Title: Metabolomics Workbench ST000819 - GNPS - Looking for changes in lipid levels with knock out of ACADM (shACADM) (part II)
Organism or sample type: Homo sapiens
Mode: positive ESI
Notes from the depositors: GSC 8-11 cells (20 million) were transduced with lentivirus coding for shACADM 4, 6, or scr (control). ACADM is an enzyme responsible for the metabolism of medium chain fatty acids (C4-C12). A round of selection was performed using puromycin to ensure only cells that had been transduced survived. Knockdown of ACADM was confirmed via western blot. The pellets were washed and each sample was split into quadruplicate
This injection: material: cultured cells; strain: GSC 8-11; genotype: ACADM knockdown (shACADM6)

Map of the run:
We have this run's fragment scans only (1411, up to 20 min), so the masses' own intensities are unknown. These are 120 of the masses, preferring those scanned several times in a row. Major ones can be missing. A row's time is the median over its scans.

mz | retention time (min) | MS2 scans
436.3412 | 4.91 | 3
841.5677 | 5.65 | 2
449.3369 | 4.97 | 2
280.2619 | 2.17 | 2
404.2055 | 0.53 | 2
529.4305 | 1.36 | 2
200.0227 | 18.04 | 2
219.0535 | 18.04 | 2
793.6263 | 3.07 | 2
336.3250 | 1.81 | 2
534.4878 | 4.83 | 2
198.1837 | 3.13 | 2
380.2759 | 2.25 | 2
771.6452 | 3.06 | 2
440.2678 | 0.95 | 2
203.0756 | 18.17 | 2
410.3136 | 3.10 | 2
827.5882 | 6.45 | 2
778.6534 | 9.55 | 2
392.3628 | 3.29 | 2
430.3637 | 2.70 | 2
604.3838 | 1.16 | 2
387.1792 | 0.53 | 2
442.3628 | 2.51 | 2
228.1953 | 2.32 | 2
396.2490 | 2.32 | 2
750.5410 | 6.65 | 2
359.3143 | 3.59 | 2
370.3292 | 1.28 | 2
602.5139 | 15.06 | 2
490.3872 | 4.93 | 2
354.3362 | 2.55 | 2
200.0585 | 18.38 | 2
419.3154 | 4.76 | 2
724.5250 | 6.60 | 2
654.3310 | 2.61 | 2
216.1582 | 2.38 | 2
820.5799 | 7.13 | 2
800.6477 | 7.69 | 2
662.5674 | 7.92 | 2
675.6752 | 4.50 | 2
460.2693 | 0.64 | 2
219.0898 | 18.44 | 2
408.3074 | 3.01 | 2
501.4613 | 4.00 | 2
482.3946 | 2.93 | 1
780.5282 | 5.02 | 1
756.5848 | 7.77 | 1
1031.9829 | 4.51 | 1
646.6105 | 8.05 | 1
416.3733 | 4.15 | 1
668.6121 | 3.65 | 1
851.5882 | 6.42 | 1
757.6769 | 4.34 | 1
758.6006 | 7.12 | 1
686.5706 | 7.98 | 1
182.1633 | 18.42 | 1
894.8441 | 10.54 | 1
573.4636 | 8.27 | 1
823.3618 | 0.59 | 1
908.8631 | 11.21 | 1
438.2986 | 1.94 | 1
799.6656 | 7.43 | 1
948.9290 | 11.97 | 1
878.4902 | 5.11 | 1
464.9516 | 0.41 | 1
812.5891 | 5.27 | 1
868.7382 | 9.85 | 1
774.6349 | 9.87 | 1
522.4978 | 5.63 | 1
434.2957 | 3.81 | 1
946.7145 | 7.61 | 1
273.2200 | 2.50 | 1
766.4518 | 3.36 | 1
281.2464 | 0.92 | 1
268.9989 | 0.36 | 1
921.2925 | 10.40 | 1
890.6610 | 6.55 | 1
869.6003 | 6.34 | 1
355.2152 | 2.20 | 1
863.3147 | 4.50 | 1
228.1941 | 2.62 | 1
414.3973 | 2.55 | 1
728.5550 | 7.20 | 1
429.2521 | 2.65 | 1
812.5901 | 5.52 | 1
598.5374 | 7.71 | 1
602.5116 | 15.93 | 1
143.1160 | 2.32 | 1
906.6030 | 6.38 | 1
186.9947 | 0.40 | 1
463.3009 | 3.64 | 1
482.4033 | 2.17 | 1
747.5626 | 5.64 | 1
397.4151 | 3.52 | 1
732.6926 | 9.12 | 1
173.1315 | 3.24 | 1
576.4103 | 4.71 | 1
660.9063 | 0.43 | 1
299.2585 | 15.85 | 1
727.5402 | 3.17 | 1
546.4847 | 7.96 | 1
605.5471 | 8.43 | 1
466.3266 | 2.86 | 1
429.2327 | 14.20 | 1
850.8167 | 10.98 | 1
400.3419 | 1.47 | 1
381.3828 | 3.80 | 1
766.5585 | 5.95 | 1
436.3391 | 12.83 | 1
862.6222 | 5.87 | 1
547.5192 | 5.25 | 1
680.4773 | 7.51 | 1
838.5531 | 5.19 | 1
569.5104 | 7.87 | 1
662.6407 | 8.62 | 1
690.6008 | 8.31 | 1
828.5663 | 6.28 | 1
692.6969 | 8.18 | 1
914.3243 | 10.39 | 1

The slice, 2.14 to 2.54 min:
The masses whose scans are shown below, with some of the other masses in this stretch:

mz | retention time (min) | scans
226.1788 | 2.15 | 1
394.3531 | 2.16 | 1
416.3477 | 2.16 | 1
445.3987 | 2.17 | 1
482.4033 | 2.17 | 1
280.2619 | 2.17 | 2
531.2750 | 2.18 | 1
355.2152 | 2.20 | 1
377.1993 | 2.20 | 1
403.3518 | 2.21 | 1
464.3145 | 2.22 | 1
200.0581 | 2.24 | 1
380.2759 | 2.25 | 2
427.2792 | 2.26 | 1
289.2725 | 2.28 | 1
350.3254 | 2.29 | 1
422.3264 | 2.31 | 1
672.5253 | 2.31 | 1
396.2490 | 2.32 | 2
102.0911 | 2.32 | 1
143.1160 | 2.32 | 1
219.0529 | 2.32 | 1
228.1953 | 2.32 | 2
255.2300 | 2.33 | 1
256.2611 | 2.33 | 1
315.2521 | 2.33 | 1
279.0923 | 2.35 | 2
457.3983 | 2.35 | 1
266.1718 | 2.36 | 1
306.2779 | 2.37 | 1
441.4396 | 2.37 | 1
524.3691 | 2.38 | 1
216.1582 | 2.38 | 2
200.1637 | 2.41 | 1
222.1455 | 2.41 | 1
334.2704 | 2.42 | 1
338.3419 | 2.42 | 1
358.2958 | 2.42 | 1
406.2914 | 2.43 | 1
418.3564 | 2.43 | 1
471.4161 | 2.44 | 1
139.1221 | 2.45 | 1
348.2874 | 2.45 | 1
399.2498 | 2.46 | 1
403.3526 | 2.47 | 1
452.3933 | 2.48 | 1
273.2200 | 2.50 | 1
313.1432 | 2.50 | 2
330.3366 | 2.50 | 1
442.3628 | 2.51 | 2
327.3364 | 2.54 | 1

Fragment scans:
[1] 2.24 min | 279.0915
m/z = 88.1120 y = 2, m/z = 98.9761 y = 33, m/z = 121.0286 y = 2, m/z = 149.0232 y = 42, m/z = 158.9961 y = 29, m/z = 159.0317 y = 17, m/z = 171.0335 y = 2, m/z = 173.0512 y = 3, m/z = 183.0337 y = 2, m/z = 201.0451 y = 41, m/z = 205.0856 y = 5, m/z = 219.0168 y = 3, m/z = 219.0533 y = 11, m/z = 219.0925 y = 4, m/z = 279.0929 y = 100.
Reads as metal adduct ion. Confidence 0.56.

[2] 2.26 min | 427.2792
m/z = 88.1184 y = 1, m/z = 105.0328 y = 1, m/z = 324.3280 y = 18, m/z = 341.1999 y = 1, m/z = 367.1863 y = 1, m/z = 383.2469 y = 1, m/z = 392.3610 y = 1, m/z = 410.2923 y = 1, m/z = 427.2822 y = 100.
Ion formula probably C25H40NaO4+. This ion alone may not settle the call.

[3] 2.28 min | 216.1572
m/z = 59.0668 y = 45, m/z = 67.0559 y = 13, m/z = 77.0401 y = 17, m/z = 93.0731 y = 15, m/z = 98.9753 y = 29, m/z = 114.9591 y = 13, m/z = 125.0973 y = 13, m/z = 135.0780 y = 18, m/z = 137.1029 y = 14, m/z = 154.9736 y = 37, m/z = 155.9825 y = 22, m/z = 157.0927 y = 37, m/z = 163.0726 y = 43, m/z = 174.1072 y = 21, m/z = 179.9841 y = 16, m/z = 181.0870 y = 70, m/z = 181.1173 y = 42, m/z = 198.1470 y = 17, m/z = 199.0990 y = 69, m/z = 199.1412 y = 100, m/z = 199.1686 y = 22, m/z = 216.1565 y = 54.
Losses from the precursor: H2O to 198.1470. Formula: undetermined. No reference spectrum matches.

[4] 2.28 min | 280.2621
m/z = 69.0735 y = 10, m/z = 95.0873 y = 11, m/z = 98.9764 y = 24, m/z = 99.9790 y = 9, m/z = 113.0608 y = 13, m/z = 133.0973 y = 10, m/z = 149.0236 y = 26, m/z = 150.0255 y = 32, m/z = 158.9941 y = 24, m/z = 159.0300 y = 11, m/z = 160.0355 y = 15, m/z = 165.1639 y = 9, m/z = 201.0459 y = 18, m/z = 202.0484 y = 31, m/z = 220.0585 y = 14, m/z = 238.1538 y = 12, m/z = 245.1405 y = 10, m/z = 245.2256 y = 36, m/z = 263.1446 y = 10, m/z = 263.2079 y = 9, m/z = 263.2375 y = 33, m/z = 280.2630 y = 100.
Ion formula probably C18H34NO+.

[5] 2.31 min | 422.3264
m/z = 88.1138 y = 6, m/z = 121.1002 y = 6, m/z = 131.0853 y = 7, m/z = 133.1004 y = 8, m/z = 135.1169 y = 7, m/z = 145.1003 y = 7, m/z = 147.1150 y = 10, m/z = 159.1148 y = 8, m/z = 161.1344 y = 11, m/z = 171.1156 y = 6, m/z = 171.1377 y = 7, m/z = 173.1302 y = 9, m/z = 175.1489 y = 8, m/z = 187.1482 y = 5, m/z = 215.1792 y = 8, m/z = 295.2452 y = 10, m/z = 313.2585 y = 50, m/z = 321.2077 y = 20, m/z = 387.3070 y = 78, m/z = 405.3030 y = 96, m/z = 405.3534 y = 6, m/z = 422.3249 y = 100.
Ion formula probably C25H44NO4+. This scan alone may not settle the call.

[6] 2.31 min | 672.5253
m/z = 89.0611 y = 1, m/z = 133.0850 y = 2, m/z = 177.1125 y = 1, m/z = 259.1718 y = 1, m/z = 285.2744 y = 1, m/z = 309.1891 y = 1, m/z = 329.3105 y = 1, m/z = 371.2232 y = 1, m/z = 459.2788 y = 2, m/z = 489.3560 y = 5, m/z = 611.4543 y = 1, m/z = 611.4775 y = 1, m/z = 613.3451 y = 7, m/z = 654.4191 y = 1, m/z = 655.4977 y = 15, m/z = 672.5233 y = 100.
[M+NH4]+ of C34H70O11; a weak lead is CCCCCCCCCCCCCCOCCOCCOCCOCCOCCOCCOCCOCCOCCOCCO or something close to it. Confidence 0.54. Class: Organooxygen compounds.
Peaks:
  133.0850 C6H13O3+
  177.1125 C8H17O4+
  309.1891 C14H29O7+
  459.2788 C20H43O11+
  655.4977 C34H71O11+ (loss of NH3)
  672.5233 C34H74NO11+ (precursor)

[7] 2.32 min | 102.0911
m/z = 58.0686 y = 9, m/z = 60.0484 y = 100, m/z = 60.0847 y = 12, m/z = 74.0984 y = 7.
Ion formula probably C5H12NO+. Some main peaks are unassigned, so the spectrum may be mixed.

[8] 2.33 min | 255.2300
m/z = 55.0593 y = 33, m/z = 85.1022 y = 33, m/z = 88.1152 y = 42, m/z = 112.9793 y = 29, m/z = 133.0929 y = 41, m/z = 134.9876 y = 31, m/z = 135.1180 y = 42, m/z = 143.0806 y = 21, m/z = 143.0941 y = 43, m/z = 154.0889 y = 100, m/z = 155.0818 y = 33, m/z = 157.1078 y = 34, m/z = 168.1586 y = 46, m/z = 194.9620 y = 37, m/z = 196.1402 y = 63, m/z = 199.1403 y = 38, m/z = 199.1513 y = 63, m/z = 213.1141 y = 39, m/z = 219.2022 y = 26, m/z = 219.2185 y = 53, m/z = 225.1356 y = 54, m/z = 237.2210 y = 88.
Ion formula probably C16H31O2+. This scan alone may not settle the call.

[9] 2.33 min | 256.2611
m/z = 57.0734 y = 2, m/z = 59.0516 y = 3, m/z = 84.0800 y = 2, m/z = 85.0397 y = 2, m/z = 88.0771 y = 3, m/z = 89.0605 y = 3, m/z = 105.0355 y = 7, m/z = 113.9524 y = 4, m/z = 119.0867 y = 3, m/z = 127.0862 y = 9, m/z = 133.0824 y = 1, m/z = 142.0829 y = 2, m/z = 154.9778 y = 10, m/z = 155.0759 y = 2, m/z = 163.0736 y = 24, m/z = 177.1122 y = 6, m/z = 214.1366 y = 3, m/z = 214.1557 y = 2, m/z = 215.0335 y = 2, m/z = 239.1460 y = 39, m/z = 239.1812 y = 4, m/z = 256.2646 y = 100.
Ion formula probably C16H34NO+. The call may need more than this one scan.

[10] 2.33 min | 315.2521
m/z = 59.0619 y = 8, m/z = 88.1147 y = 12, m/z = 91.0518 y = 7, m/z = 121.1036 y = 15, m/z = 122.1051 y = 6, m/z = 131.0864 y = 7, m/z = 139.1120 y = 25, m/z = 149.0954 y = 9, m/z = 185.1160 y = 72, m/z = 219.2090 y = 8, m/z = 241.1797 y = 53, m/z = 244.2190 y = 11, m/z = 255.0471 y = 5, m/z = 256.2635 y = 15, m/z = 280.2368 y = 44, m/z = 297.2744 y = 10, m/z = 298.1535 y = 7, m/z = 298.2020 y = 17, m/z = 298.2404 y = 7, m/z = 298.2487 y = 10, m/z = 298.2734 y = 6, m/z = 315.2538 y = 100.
Tentatively Dibutyl sebacate, CCCCOC(=O)CCCCCCCCC(=O)OCCCC (C18H34O4, [M+H]+). Confidence 0.58.
Peaks:
  131.0864 C10H11+
  139.1120 C9H15O+
  149.0954 C10H13O+
  185.1160 C10H17O3+
  219.2090 C16H27+
  241.1797 C14H25O3+ (loss of C4H10O)
  244.2190 C18H28+•
  315.2538 C18H35O4+ (precursor)
Chance of each structure for C18H34O4 [M+H]+:
  0.58 Dibutyl sebacate, CCCCOC(=O)CCCCCCCCC(=O)OCCCC
  0.03 10-octoxy-10-oxodecanoic acid, CCCCCCCCOC(=O)CCCCCCCCC(=O)O
  0.39 none of these

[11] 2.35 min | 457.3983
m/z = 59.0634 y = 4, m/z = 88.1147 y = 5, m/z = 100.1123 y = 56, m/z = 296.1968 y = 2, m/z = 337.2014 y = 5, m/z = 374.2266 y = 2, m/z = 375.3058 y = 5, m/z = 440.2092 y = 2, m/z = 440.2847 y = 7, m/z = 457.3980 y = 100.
Low-mass fragments fit 100.1123 C6H14N+. Tentative formulas, best first: C26H53N2O4+, score 0.14. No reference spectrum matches.

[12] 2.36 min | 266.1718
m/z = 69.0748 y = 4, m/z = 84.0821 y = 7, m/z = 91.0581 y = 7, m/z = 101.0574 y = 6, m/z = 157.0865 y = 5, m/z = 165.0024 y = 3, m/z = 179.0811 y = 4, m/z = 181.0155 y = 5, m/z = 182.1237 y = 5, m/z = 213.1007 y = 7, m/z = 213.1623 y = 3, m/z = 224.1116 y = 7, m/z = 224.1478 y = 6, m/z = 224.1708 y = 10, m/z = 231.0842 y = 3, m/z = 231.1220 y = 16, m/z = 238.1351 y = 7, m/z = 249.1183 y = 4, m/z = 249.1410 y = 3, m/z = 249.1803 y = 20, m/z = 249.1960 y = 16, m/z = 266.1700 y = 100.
Low-mass fragments fit 157.0865 C8H13O3+. Formula: undetermined. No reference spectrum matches.

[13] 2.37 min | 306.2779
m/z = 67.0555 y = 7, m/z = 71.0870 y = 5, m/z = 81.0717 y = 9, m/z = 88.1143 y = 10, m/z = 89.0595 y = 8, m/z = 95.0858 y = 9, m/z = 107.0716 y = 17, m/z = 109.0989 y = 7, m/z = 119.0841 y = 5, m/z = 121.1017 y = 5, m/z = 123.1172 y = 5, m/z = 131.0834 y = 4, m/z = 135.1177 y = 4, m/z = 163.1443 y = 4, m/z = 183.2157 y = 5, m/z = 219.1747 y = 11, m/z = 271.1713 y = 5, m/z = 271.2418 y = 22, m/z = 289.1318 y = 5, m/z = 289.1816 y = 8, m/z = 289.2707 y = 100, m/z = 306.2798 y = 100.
Losses from the precursor: H2O + NH3 to 271.2418. Low-mass fragments fit 121.1017 C9H13+, 95.0858 C7H11+, 89.0595 C4H9O2+. Formula: undetermined. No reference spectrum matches.

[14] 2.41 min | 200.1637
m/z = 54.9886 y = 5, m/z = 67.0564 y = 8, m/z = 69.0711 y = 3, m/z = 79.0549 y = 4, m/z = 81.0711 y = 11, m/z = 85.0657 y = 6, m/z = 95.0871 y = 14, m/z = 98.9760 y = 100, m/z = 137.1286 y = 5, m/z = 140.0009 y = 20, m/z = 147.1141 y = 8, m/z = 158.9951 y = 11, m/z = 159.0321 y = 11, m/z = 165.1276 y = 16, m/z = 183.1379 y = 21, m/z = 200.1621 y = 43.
Ion formula probably C11H22NO2+. The call may need more than this one scan. Some main peaks are unassigned, so the spectrum may be mixed.

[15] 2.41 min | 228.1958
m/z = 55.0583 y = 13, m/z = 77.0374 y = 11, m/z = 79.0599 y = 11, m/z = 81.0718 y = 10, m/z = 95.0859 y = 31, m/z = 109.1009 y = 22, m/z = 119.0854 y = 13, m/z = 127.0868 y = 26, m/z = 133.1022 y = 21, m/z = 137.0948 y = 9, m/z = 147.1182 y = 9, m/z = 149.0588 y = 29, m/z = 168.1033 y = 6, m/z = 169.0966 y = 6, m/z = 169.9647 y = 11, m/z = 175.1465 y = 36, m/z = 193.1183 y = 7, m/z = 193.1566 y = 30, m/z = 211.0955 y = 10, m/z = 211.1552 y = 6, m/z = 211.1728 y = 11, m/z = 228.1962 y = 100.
Ion formula C13H26NO2+; adduct and structure open. This scan alone may not settle the call.

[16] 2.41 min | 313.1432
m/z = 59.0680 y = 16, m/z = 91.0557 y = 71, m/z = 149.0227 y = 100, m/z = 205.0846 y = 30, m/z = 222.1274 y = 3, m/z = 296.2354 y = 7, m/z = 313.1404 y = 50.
Likely Benzyl butyl phthalate, CCCCOC(=O)c1ccccc1C(=O)OCc1ccccc1 or a close isomer (C19H20O4, [M+H]+). This scan alone may not settle the call. Confidence 0.75.
Peaks:
  149.0227 C8H5O3+
  205.0846 C12H13O3+
  313.1404 C19H21O4+ (precursor)

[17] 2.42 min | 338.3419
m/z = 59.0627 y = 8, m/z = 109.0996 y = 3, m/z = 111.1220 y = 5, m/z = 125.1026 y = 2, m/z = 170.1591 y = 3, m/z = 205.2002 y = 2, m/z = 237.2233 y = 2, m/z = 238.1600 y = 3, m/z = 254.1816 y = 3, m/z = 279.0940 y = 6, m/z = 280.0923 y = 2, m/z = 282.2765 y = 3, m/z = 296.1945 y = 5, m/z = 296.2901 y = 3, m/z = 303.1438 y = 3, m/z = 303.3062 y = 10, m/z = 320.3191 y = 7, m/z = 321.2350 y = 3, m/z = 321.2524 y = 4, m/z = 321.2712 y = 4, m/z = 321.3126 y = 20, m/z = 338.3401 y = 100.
Ion formula probably C22H44NO+.

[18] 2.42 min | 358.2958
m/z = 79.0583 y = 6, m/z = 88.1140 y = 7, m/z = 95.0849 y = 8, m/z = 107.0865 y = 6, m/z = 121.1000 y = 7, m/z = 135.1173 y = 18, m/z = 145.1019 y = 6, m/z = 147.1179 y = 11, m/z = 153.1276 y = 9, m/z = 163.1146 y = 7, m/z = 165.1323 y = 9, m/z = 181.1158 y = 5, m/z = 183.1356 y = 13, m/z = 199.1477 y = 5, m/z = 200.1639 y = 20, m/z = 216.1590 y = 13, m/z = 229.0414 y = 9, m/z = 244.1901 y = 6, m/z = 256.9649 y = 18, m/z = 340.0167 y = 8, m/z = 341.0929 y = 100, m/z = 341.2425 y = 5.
Low-mass fragments fit 145.1019 C11H13+, 135.1173 C10H15+, 107.0865 C8H11+, 95.0849 C7H11+. Formula: undetermined. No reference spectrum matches.

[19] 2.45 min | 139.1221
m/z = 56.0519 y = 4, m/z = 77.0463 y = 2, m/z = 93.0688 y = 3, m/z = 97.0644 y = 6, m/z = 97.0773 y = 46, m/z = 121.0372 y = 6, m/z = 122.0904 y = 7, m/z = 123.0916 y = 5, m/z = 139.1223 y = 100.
Ion formula probably C8H15N2+. The call may need more than this one scan.

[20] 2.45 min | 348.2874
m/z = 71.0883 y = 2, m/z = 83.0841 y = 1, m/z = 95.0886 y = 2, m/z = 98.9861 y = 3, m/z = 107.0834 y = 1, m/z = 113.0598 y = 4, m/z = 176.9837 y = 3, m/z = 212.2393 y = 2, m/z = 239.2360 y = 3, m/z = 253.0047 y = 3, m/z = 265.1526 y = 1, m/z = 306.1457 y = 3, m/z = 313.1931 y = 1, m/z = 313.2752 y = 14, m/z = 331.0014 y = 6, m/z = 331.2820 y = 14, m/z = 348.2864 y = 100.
Ion formula probably C20H39NNaO2+. This ion alone may not settle the call. Confidence 0.75.
Peaks:
  113.0598 C6H9O2+
  239.2360 C16H31O+
  348.2864 C20H39NNaO2+ (precursor)

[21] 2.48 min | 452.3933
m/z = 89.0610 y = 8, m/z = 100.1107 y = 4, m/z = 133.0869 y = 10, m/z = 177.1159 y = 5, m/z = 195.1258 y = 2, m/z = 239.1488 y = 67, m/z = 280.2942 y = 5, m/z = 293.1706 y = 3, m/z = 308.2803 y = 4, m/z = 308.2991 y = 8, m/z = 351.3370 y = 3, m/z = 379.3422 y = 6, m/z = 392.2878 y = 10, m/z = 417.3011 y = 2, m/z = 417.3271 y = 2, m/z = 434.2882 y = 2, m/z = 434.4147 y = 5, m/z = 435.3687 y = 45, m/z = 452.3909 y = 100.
[M+NH4]+ of C24H50O6; a weak lead is CCCCCCCCCCCCCCOCCOCCOCCOCCOCCO or something close to it. Confidence 0.50. Class: Organooxygen compounds.
Peaks:
  239.1488 C10H23O6+
  435.3687 C24H51O6+ (loss of NH3)
  452.3909 C24H54NO6+ (precursor)
Chance of each structure for C24H50O6 [M+NH4]+:
  0.43 CCCCCCCCCCCCCCOCCOCCOCCOCCOCCO
  0.05 CCCCCCCCCCCCC(C)OCCOCCOCCOCCOCCO (in silico)
  0.52 none of these

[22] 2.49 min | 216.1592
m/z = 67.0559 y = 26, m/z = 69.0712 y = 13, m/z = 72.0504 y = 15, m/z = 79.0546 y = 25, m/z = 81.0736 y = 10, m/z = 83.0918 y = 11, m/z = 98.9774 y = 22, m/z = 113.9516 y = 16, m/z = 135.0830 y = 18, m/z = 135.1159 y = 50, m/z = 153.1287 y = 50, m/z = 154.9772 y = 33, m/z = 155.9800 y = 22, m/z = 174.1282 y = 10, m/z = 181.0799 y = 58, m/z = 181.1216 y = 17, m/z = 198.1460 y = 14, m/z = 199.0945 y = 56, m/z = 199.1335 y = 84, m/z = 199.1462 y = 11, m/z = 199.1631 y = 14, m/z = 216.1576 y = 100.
Ion formula C11H22NO3+; adduct and structure open.

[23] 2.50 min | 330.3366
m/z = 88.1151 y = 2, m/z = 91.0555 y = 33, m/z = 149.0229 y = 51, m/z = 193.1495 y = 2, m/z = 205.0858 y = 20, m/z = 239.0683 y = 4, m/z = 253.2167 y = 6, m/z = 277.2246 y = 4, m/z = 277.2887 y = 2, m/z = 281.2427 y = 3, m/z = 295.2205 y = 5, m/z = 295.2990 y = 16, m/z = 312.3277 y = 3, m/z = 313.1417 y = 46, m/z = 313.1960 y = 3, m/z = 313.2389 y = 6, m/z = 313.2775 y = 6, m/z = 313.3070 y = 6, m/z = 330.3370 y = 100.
Ion formula probably C20H44NO2+.

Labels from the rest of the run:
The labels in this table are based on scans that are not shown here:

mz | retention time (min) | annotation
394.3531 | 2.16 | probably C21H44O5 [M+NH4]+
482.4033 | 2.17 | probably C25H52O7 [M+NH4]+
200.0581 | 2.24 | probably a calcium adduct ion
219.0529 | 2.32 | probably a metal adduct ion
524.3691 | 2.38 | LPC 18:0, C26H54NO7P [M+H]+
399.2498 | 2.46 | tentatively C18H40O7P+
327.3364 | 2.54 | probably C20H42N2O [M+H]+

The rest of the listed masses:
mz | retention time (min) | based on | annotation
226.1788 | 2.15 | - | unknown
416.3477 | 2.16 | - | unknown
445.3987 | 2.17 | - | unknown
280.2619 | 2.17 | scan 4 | tentatively C18H34NO+
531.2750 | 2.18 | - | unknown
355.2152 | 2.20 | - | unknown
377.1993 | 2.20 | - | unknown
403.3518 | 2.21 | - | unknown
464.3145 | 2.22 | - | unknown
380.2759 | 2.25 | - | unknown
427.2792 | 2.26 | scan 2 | tentatively C25H40NaO4+
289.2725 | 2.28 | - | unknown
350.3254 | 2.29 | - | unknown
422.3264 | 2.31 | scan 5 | tentatively C25H44NO4+
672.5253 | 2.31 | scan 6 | tentatively CCCCCCCCCCCCCCOCCOCCOCCOCCOCCOCCOCCOCCOCCOCCO or an isomer, C34H70O11 [M+NH4]+, usually a lab contaminant
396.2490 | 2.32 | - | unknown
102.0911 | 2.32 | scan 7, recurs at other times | tentatively C5H12NO+ (the spectrum may be mixed) (perhaps background, or a peak's tail)
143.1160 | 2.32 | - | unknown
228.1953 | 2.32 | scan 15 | probably C13H26NO2+
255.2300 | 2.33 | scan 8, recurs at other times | tentatively C16H31O2+ (perhaps background, or a peak's tail)
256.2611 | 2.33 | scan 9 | tentatively C16H34NO+
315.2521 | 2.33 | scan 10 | tentatively Dibutyl sebacate, C18H34O4 [M+H]+, usually a lab contaminant
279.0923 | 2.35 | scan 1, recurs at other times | probably a metal adduct ion (perhaps background, or a peak's tail)
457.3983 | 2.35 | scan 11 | unknown
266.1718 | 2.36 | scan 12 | unknown
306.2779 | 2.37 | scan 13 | unknown
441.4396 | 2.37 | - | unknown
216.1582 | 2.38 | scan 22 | probably C11H22NO3+
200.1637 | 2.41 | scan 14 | tentatively C11H22NO2+ (the spectrum may be mixed)
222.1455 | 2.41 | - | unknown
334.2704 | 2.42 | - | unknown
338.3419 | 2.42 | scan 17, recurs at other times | tentatively C22H44NO+ (perhaps background, or a peak's tail)
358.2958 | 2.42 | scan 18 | unknown
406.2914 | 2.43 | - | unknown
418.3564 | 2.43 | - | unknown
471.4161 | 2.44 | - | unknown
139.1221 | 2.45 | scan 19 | tentatively C8H15N2+
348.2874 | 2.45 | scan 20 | tentatively C20H39NNaO2+
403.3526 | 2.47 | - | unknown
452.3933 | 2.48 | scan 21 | tentatively CCCCCCCCCCCCCCOCCOCCOCCOCCOCCO or an isomer, C24H50O6 [M+NH4]+, usually a lab contaminant
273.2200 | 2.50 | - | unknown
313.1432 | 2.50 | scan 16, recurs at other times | likely Benzyl butyl phthalate or an isomer, C19H20O4 [M+H]+, usually a lab contaminant (perhaps background, or a peak's tail)
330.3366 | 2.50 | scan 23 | tentatively C20H44NO2+
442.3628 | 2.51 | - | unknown